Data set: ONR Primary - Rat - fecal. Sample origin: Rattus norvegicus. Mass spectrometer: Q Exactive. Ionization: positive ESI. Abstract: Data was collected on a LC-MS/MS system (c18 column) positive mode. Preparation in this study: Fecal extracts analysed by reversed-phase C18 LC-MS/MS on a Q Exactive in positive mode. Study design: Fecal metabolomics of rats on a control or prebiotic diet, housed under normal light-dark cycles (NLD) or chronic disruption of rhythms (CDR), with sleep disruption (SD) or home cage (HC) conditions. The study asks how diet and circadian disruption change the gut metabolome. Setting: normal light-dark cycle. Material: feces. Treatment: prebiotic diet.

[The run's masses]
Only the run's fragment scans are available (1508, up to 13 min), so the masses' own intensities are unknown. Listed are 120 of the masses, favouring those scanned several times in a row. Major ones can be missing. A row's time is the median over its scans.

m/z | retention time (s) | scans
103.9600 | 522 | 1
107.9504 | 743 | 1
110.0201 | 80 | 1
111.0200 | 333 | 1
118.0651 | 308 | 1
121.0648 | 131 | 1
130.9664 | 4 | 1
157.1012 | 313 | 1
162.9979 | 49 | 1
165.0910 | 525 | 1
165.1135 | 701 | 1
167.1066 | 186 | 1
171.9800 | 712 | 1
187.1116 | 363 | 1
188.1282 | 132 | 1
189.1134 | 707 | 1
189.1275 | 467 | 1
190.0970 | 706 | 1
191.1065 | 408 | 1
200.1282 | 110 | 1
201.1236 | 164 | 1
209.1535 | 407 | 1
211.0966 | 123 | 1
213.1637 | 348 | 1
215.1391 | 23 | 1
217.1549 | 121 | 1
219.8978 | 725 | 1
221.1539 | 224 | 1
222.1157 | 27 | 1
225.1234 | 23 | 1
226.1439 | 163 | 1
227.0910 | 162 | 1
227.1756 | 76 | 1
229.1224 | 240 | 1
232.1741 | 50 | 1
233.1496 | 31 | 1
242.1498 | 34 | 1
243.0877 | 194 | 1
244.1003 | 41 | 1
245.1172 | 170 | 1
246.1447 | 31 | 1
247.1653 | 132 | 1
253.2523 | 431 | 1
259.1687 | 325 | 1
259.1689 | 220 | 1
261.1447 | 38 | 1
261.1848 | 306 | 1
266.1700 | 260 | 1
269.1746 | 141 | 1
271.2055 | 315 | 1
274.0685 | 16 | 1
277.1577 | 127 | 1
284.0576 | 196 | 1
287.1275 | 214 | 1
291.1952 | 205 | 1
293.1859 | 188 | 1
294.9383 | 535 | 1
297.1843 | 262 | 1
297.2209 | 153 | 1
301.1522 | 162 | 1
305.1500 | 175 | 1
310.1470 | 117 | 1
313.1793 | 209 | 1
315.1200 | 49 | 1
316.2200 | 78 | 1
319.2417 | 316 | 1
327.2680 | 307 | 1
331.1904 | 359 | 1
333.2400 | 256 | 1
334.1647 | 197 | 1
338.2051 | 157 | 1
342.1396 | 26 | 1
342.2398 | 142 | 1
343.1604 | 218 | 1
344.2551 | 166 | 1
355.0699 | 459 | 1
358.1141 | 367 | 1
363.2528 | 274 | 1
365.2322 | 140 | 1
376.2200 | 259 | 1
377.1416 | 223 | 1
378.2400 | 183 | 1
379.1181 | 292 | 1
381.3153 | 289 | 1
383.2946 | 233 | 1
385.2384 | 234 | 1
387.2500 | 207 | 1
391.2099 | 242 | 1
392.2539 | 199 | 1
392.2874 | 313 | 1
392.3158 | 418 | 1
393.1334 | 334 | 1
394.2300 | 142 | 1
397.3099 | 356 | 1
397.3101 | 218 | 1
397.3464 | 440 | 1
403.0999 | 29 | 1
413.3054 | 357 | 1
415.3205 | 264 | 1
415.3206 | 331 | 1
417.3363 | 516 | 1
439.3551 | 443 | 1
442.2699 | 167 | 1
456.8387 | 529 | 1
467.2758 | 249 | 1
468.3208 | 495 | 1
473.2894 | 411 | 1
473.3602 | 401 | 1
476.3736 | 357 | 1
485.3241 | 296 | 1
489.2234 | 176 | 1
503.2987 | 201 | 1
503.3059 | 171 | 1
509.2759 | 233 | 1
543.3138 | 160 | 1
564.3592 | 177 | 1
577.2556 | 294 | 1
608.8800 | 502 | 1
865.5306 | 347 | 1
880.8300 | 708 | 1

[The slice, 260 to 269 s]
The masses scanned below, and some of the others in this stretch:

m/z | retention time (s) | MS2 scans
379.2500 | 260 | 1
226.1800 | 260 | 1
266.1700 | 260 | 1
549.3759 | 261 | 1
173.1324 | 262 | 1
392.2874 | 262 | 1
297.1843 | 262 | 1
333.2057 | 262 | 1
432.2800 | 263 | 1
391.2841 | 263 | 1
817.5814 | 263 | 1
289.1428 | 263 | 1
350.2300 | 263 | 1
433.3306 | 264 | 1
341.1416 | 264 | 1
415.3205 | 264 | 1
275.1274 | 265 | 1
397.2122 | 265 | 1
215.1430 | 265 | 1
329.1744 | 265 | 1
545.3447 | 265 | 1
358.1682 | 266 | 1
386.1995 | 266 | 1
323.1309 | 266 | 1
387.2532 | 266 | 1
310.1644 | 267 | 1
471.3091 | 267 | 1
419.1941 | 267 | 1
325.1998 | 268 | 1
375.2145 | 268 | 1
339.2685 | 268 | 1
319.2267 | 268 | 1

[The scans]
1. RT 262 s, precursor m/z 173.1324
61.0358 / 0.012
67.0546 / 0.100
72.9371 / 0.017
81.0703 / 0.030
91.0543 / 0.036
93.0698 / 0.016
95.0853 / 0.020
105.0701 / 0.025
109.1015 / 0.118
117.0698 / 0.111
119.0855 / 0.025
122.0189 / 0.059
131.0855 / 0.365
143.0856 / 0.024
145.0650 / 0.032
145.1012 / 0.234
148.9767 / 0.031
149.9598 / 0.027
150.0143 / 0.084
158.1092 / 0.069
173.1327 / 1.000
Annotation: Ion formula C13H17+; adduct and structure open. Confidence 1.00.
Assigned peaks: 67.0546: C5H7+ | 81.0703: C6H9+ loss of C7H8 | 91.0543: C7H7+ loss of C6H10 | 93.0698: C7H9+ loss of C6H8 | 95.0853: C7H11+ loss of C6H6 | 105.0701: C8H9+ loss of C5H8 | 109.1015: C8H13+ loss of C5H4 | 117.0698: C9H9+ loss of C4H8 | 119.0855: C9H11+ loss of C4H6 | 131.0855: C10H11+ loss of C3H6 | 143.0856: C11H11+ loss of C2H6 | 145.1012: C11H13+ loss of C2H4 | 158.1092: C12H14+• | 173.1327: C13H17+ precursor
Possible structures (probability): 1,1,6-Trimethyl-1,2-dihydronaphthalene, Cc1ccc2c(c1)C=CCC2(C)C as [M+H]+: 0.19 | 4,6,7-trimethyl-1,2,3,4-tetrahydronaphthalen-1-ol, Cc1cc2c(cc1C)C(O)CCC2C as [M+H-H2O]+: 0.09 | 2,2,4,7-tetramethyl-1,3-dihydroinden-1-ol, Cc1ccc(C)c2c1CC(C)(C)C2O as [M+H-H2O]+: 0.05 | other: 0.67

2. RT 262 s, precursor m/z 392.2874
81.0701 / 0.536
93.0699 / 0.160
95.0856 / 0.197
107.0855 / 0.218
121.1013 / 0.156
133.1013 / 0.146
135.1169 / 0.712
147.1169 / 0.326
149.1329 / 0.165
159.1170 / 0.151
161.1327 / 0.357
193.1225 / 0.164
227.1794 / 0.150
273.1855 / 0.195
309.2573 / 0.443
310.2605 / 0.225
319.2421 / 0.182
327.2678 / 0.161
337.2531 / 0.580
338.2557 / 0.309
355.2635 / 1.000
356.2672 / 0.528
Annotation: [M+H]+ of C24H38O4; probably 12-Ketolithocholic acid, CC(CCC(=O)O)C1CCC2C3CCC4CC(O)CCC4(C)C3CC(=O)C12C or a near isomer. Confidence 0.78. Likely class: Steroids and steroid derivatives. What was isolated is the M+1 isotope of that ion.

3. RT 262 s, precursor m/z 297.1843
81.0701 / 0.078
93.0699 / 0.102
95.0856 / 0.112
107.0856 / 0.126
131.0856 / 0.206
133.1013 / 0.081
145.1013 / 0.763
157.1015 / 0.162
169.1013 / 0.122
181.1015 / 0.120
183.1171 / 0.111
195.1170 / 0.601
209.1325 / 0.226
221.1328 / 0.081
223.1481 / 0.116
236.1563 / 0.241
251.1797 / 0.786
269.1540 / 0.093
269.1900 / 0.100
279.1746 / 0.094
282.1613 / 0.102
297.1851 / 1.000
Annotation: Ion formula C20H25O2+; adduct and structure open. Confidence 1.00. Likely class: Prenol lipids.
Assigned peaks: 81.0701: C6H9+ | 93.0699: C7H9+ | 95.0856: C7H11+ | 107.0856: C8H11+ | 131.0856: C10H11+ | 133.1013: C10H13+ | 145.1013: C11H13+ | 157.1015: C12H13+ | 169.1013: C13H13+ | 181.1015: C14H13+ | 183.1171: C14H15+ | 195.1170: C15H15+ | 209.1325: C16H17+ loss of C4H8O2 | 221.1328: C17H17+ loss of C3H8O2 | 223.1481: C17H19+ loss of C3H6O2 | 236.1563: C18H20+• | 251.1797: C19H23+ loss of CH2O2 | 269.1540: C18H21O2+ loss of C2H4 | 269.1900: C19H25O+ loss of CO | 279.1746: C20H23O+ loss of H2O | 282.1613: C19H22O2+• | 297.1851: C20H25O2+ precursor

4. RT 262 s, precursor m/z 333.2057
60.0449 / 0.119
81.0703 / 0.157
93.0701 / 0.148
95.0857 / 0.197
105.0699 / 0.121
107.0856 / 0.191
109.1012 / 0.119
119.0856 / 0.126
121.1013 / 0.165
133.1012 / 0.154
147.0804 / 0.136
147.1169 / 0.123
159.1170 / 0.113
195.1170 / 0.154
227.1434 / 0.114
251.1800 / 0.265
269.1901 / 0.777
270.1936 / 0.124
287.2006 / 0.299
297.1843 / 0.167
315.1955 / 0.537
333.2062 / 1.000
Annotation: Ion C20H29O4+, likely [M+H]+ of C20H28O4; structure open. Confidence 0.93.
Assigned peaks: 81.0703: C6H9+ | 93.0701: C7H9+ | 95.0857: C7H11+ | 105.0699: C8H9+ | 107.0856: C8H11+ | 109.1012: C8H13+ | 119.0856: C9H11+ | 121.1013: C9H13+ | 133.1012: C10H13+ | 147.0804: C10H11O+ | 147.1169: C11H15+ | 159.1170: C12H15+ | 227.1434: C16H19O+ | 251.1800: C19H23+ | 269.1901: C19H25O+ loss of CH2O2 + H2O | 287.2006: C19H27O2+ loss of CH2O2 | 297.1843: C20H25O2+ loss of 2 H2O | 315.1955: C20H27O3+ loss of H2O | 333.2062: C20H29O4+ precursor

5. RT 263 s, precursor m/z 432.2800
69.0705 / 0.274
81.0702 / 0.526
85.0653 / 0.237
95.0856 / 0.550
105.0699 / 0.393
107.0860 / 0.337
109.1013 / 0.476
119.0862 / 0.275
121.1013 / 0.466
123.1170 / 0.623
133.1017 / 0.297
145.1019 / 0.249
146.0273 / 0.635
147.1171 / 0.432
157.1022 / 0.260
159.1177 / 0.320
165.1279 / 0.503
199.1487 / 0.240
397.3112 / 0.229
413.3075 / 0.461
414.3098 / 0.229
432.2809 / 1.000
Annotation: Ion formula C24H40NaO5+; adduct and structure open. What was isolated is the M+1 isotope of that ion. Confidence 0.94.

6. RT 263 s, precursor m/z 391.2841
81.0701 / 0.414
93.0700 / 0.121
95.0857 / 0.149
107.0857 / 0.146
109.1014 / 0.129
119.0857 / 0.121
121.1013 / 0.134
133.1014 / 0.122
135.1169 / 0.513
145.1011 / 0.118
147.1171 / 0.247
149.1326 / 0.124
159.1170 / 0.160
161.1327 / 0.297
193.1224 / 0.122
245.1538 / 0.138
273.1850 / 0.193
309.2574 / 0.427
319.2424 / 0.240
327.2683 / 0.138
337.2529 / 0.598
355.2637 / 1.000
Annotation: Putatively 12-Ketolithocholic acid (C24H38O4, [M+H]+): CC(CCC(=O)O)C1CCC2C3CCC4CC(O)CCC4(C)C3CC(=O)C12C. Belongs to Lipids and lipid-like molecules / Steroids and steroid derivatives.
Assigned peaks: 81.0701: C6H9+ | 93.0700: C7H9+ | 95.0857: C7H11+ | 107.0857: C8H11+ | 109.1014: C8H13+ | 119.0857: C9H11+ | 121.1013: C9H13+ | 133.1014: C10H13+ | 135.1169: C10H15+ | 145.1011: C11H13+ | 147.1171: C11H15+ | 149.1326: C11H17+ | 159.1170: C12H15+ | 161.1327: C12H17+ | 245.1538: C16H21O2+ | 273.1850: C18H25O2+ | 309.2574: C23H33+ | 319.2424: C24H31+ | 327.2683: C23H35O+ loss of CH2O2 + H2O | 337.2529: C24H33O+ loss of 3 H2O | 355.2637: C24H35O2+ loss of 2 H2O

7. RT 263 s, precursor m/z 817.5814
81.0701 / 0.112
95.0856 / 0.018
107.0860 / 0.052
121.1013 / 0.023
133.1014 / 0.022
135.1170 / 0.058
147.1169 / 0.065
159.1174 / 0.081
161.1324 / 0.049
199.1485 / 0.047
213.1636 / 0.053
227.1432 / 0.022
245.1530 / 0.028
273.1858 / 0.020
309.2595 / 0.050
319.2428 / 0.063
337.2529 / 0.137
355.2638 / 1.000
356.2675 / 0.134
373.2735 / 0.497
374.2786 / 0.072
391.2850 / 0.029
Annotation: Ion formula C48H81O10+; adduct and structure open. Confidence 1.00. Likely class: Steroids and steroid derivatives.
Assigned peaks: 81.0701: C6H9+ | 107.0860: C8H11+ | 135.1170: C10H15+ | 147.1169: C11H15+ | 159.1174: C12H15+ | 161.1324: C12H17+ | 199.1485: C15H19+ | 213.1636: C16H21+ | 319.2428: C24H31+ | 337.2529: C24H33O+ | 355.2638: C24H35O2+ | 373.2735: C24H37O3+

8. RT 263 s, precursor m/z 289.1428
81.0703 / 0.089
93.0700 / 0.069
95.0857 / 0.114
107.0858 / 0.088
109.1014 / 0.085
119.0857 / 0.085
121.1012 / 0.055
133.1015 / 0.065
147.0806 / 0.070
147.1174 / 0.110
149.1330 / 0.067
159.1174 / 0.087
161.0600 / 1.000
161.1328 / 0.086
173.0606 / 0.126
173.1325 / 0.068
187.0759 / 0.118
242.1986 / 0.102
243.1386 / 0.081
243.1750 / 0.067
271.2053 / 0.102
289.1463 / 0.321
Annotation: Ion C17H21O4+, likely [M+H]+ of C17H20O4; structure open. Confidence 0.95. Likely class: Prenol lipids.
Assigned peaks: 81.0703: C6H9+ | 93.0700: C7H9+ | 95.0857: C7H11+ | 107.0858: C8H11+ | 109.1014: C8H13+ | 119.0857: C9H11+ | 121.1012: C9H13+ | 133.1015: C10H13+ | 147.0806: C10H11O+ | 147.1174: C11H15+ | 149.1330: C11H17+ | 159.1174: C12H15+ | 161.0600: C10H9O2+ | 161.1328: C12H17+ | 173.0606: C11H9O2+ | 173.1325: C13H17+ | 187.0759: C12H11O2+ | 243.1386: C16H19O2+ loss of CH2O2 | 289.1463: C17H21O4+ precursor
Possible structures for C17H20O4 [M+H]+ (probability): CC1(C(=O)O)CCCC2(C)c3ccc(O)cc3C(=O)CC12: 0.44 | other: 0.56

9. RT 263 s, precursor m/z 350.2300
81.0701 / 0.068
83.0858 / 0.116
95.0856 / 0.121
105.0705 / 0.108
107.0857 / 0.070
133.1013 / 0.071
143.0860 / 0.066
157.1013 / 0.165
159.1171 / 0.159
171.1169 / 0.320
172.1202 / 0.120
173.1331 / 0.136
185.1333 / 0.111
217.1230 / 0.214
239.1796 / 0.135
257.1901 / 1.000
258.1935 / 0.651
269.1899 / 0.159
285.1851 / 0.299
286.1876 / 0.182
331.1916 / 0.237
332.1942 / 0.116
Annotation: Fragments with one fitting formula: 143.0860 C11H11+, 133.1013 C10H13+, 107.0857 C8H11+, 105.0705 C8H9+, 95.0856 C7H11+, 83.0858 C6H11+, 81.0701 C6H9+.

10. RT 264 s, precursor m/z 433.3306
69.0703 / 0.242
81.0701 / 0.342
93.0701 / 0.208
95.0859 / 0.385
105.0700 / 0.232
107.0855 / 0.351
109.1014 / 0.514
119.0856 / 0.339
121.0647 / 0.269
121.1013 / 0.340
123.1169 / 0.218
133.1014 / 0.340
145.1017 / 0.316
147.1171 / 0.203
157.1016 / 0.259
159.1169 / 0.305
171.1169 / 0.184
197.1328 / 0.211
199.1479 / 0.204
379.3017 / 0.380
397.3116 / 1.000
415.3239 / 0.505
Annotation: Ion formula C27H45O4+; adduct and structure open. Confidence 1.00. Likely class: Steroids and steroid derivatives.
Assigned peaks: 69.0703: C5H9+ | 81.0701: C6H9+ | 93.0701: C7H9+ | 95.0859: C7H11+ | 105.0700: C8H9+ | 107.0855: C8H11+ | 109.1014: C8H13+ | 119.0856: C9H11+ | 121.0647: C8H9O+ | 121.1013: C9H13+ | 123.1169: C9H15+ | 133.1014: C10H13+ | 145.1017: C11H13+ | 147.1171: C11H15+ | 157.1016: C12H13+ | 159.1169: C12H15+ | 171.1169: C13H15+ | 197.1328: C15H17+ | 199.1479: C15H19+ | 397.3116: C27H41O2+ loss of 2 H2O

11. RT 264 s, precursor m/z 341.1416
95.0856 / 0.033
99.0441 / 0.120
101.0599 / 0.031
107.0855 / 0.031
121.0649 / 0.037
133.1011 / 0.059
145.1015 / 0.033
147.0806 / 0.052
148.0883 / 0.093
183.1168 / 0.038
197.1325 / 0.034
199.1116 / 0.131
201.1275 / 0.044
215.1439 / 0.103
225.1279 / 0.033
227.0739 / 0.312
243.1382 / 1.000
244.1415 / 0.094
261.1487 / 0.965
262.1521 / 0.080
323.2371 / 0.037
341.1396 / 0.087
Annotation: Tentative composition C17H25O5S+. Another ion of the same compound would help confirm this. Confidence 0.88.
Assigned peaks: 99.0441: C5H7O2+ | 133.1011: C10H13+ | 147.0806: C10H11O+ | 199.1116: C14H15O+ | 201.1275: C14H17O+ | 215.1439: C15H19O+ | 227.0739: C11H15O3S+ | 243.1382: C16H19O2+ | 261.1487: C16H21O3+ loss of CH4O2S | 341.1396: C17H25O5S+ precursor

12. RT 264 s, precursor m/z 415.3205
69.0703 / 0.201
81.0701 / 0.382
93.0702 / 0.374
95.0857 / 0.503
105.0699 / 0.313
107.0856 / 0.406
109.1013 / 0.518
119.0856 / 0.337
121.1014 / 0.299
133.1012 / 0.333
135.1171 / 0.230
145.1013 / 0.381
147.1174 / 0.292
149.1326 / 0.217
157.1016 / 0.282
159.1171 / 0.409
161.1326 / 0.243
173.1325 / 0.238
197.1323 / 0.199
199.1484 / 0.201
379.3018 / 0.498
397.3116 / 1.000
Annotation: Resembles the [M+H-H2O]+ spectrum of cholestan-6-oxo-3,5-diol (LMST01010126) (CC(C)CCCC(C)C1CCC2C3CC(=O)C4(O)CC(O)CCC4(C)C3CCC12C, m/z 401.3414); the precursor differs by +O -H2. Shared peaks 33, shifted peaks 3. Ion formula C27H43O3+. Probably CH2 oxidized to a carbonyl; the site is not known. The formula is firmer than the structure.
Assigned peaks: 69.0703: C5H9+ | 81.0701: C6H9+ | 93.0702: C7H9+ | 95.0857: C7H11+ | 105.0699: C8H9+ | 107.0856: C8H11+ | 109.1013: C8H13+ | 119.0856: C9H11+ | 121.1014: C9H13+ | 133.1012: C10H13+ | 135.1171: C10H15+ | 145.1013: C11H13+ | 147.1174: C11H15+ | 149.1326: C11H17+ | 157.1016: C12H13+ | 159.1171: C12H15+ | 161.1326: C12H17+ | 173.1325: C13H17+ | 199.1484: C15H19+ | 397.3116: C27H41O2+ loss of H2O

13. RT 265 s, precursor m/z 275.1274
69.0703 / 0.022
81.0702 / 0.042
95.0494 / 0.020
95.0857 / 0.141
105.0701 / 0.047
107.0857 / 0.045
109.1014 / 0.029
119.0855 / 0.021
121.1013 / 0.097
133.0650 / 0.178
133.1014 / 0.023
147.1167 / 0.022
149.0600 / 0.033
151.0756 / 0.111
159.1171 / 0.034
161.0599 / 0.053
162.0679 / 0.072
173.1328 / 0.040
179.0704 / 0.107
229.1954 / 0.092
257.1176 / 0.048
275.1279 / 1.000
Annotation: Ion formula C16H19O4+; adduct and structure open. Confidence 1.00.
Assigned peaks: 69.0703: C5H9+ | 81.0702: C6H9+ | 95.0494: C6H7O+ | 95.0857: C7H11+ | 105.0701: C8H9+ | 107.0857: C8H11+ | 109.1014: C8H13+ | 119.0855: C9H11+ | 121.1013: C9H13+ | 133.0650: C9H9O+ | 133.1014: C10H13+ | 147.1167: C11H15+ | 149.0600: C9H9O2+ | 151.0756: C9H11O2+ | 159.1171: C12H15+ | 161.0599: C10H9O2+ | 162.0679: C10H10O2+• | 173.1328: C13H17+ | 179.0704: C10H11O3+ loss of C6H8O | 257.1176: C16H17O3+ loss of H2O | 275.1279: C16H19O4+ precursor

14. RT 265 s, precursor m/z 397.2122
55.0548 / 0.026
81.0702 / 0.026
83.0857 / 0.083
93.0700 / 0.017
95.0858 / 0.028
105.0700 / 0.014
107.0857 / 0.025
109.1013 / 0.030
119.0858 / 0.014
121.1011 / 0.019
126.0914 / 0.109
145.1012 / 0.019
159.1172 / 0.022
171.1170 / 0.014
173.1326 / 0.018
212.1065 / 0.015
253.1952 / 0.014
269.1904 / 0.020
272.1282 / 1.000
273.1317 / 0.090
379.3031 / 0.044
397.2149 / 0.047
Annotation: Tentative composition C23H29N2O4+. This scan alone may not settle the call. Confidence 0.89.
Assigned peaks: 83.0857: C6H11+ | 126.0914: C7H12NO+ | 272.1282: C16H18NO3+ | 397.2149: C23H29N2O4+ precursor

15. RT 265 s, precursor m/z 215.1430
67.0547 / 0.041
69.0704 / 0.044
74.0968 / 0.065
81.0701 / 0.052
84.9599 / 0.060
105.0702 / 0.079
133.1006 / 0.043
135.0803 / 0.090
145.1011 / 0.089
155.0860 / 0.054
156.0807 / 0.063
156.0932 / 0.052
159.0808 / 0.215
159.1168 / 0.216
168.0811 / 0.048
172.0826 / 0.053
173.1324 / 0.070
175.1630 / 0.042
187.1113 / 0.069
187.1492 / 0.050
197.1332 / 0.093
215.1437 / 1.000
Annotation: Ion formula C15H19O+; adduct and structure open. Confidence 1.00.
Assigned peaks: 67.0547: C5H7+ | 69.0704: C5H9+ | 81.0701: C6H9+ | 105.0702: C8H9+ | 133.1006: C10H13+ loss of C5H6O | 135.0803: C9H11O+ loss of C6H8 | 145.1011: C11H13+ loss of C4H6O | 155.0860: C12H11+ loss of C3H8O | 156.0932: C12H12+• | 159.0808: C11H11O+ loss of C4H8 | 159.1168: C12H15+ loss of C3H4O | 173.1324: C13H17+ loss of C2H2O | 187.1113: C13H15O+ loss of C2H4 | 187.1492: C14H19+ loss of CO | 197.1332: C15H17+ loss of H2O | 215.1437: C15H19O+ precursor

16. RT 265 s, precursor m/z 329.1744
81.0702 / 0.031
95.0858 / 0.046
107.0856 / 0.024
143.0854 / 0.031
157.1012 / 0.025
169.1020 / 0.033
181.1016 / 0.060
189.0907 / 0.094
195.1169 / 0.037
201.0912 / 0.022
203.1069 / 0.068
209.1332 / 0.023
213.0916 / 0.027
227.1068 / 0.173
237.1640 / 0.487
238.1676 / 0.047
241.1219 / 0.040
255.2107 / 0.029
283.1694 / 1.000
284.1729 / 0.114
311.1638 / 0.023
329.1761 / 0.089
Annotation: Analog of Gibberellin A12 (C=C1CC23CC1CCC2C1(C)CCCC(C)(C(=O)O)C1C3C(=O)O); mass difference -4.0313, -H4. (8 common, 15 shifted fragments) That gives C20H24O4 ([M+H]+). The scaffold is a hypothesis.
Assigned peaks: 81.0702: C6H9+ | 95.0858: C7H11+ | 107.0856: C8H11+ | 143.0854: C11H11+ | 157.1012: C12H13+ | 169.1020: C13H13+ | 181.1016: C14H13+ | 189.0907: C12H13O2+ | 195.1169: C15H15+ | 209.1332: C16H17+ | 213.0916: C14H13O2+ | 227.1068: C15H15O2+ | 237.1640: C18H21+ loss of C2H4O4 | 283.1694: C19H23O2+ loss of CH2O2 | 311.1638: C20H23O3+ loss of H2O | 329.1761: C20H25O4+ precursor

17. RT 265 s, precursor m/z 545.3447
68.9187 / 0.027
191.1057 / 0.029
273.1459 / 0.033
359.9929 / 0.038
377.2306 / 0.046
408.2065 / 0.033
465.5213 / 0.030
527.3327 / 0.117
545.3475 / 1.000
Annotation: Tentative composition C30H50NaO7+.

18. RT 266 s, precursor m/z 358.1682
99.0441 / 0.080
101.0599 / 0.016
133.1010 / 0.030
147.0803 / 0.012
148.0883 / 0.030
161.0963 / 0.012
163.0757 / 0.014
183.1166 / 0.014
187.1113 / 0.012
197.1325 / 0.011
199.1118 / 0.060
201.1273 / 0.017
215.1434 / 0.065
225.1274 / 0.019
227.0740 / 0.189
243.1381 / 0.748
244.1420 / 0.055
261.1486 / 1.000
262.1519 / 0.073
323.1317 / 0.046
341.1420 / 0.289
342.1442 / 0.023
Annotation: Ion formula C17H28NO5S+; adduct and structure open. Confidence 0.97.
Assigned peaks: 99.0441: C5H7O2+ | 199.1118: C14H15O+ | 215.1434: C15H19O+ | 227.0740: C11H15O3S+ | 243.1381: C16H19O2+ | 261.1486: C16H21O3+ | 323.1317: C17H23O4S+ loss of H2O + NH3 | 341.1420: C17H25O5S+ loss of NH3

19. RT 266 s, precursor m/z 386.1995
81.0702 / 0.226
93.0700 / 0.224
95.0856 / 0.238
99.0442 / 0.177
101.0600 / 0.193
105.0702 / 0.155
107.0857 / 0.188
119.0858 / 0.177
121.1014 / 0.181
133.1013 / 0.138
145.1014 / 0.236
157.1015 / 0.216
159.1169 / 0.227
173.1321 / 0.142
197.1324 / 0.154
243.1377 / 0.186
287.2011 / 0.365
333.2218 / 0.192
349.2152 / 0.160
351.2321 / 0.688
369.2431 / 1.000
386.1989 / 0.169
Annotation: Fragments with one fitting formula: 173.1321 C13H17+, 159.1169 C12H15+, 157.1015 C12H13+, 145.1014 C11H13+, 133.1013 C10H13+, 121.1014 C9H13+, 119.0858 C9H11+, 107.0857 C8H11+, 105.0702 C8H9+, 101.0600 C5H9O2+, 99.0442 C5H7O2+, 95.0856 C7H11+, 93.0700 C7H9+, 81.0702 C6H9+.

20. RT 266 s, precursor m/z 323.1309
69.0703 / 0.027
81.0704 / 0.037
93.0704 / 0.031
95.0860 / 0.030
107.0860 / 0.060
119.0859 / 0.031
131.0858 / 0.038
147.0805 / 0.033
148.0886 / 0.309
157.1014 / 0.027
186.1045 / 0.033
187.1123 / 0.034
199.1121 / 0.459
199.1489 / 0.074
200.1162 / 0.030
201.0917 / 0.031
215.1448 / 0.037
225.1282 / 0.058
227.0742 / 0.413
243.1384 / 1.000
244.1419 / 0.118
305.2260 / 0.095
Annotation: Formula candidates: C17H23O4S+, score 0.76. Assuming C17H23O4S+: fragments: 243.1384 C16H19O2+, 227.0742 C11H15O3S+, 225.1282 C16H17O+, 199.1489 C15H19+, 199.1121 C14H15O+, 107.0860 C8H11+.

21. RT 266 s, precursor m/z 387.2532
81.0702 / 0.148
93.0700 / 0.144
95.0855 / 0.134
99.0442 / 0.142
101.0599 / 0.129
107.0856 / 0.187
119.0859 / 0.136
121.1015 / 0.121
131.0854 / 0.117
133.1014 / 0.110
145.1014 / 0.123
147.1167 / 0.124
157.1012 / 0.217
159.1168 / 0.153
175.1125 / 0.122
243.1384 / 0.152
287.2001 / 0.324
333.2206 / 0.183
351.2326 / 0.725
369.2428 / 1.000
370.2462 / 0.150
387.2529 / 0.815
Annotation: Level 3: related to the [M+H-H2O]+ ion of Gitoxigenin, CC12CCC(O)CC1CCC1C2CCC2(C)C(C3=CC(=O)OC3)C(O)CC12O, with +CH2 (+14.0157 Da). (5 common, 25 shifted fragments) That gives C24H35O4+. The link is tentative.
Assigned peaks: 81.0702: C6H9+ | 93.0700: C7H9+ | 95.0855: C7H11+ | 107.0856: C8H11+ | 119.0859: C9H11+ | 121.1015: C9H13+ | 131.0854: C10H11+ | 133.1014: C10H13+ | 145.1014: C11H13+ | 147.1167: C11H15+ | 157.1012: C12H13+ | 159.1168: C12H15+ | 333.2206: C24H29O+ loss of 3 H2O | 351.2326: C24H31O2+ loss of 2 H2O | 369.2428: C24H33O3+ loss of H2O | 387.2529: C24H35O4+ precursor

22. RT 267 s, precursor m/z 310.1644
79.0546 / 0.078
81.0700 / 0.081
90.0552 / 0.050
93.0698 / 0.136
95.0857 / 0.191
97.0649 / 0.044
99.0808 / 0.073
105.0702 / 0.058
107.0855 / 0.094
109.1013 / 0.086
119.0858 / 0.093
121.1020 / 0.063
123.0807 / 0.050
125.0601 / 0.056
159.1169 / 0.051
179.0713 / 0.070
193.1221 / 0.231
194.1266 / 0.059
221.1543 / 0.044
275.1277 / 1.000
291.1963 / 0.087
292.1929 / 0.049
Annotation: Tentative composition C16H24NO5+. This spectrum alone may not be enough to confirm it. Confidence 0.67.
Assigned peaks: 79.0546: C6H7+ | 81.0700: C6H9+ | 90.0552: C3H8NO2+ | 93.0698: C7H9+ | 95.0857: C7H11+ | 97.0649: C6H9O+ | 99.0808: C6H11O+ | 105.0702: C8H9+ | 107.0855: C8H11+ | 109.1013: C8H13+ | 119.0858: C9H11+ | 121.1020: C9H13+ | 123.0807: C8H11O+ | 125.0601: C7H9O2+ | 159.1169: C12H15+ | 179.0713: C10H11O3+ | 193.1221: C12H17O2+ | 221.1543: C14H21O2+ loss of C2H3NO3 | 275.1277: C16H19O4+ loss of H2O + NH3

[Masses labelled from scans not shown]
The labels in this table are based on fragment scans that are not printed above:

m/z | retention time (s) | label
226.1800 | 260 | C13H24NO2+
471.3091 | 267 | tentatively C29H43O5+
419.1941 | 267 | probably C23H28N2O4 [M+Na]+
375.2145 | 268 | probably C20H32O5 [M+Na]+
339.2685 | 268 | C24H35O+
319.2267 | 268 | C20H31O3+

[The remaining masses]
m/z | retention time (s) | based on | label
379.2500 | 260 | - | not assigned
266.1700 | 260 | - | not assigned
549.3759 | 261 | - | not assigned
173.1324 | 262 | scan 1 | C13H17+
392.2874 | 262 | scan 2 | perhaps an isotope peak of C24H39O4+
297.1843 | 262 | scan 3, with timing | probably [M+H-2H2O]+ of the molecule that gives 333.2057 (C20H28O4)
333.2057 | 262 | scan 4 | probably C20H28O4 [M+H]+
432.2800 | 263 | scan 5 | perhaps an isotope peak of C24H40NaO5+
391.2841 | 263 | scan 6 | putatively 12-Ketolithocholic acid, C24H38O4 [M+H]+
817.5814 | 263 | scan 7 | C48H81O10+
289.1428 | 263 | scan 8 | probably C17H20O4 [M+H]+
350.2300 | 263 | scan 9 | not assigned
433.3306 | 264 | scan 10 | C27H45O4+
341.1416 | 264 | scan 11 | tentatively C17H25O5S+
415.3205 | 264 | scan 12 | C27H43O3+
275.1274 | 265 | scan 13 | C16H19O4+
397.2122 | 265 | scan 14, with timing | probably [M+H]+ of the molecule that gives 419.1941 (C23H28N2O4)
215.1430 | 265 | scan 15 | C15H19O+
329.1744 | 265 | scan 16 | probably C20H24O4 [M+H]+
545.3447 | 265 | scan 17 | tentatively C30H50NaO7+
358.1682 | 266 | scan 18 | C17H28NO5S+
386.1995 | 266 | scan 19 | not assigned
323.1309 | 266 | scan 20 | not assigned
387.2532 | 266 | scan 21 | C24H35O4+
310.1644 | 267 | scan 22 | tentatively C16H24NO5+
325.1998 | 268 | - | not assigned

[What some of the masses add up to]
- At 262 s, 2 masses probably come from one molecule, C20H28O4: 333.2057 [M+H]+ and 297.1843 [M+H-2H2O]+.
- At 267 s, 2 masses probably come from one molecule, C23H28N2O4: 419.1941 [M+Na]+ and 397.2122 [M+H]+.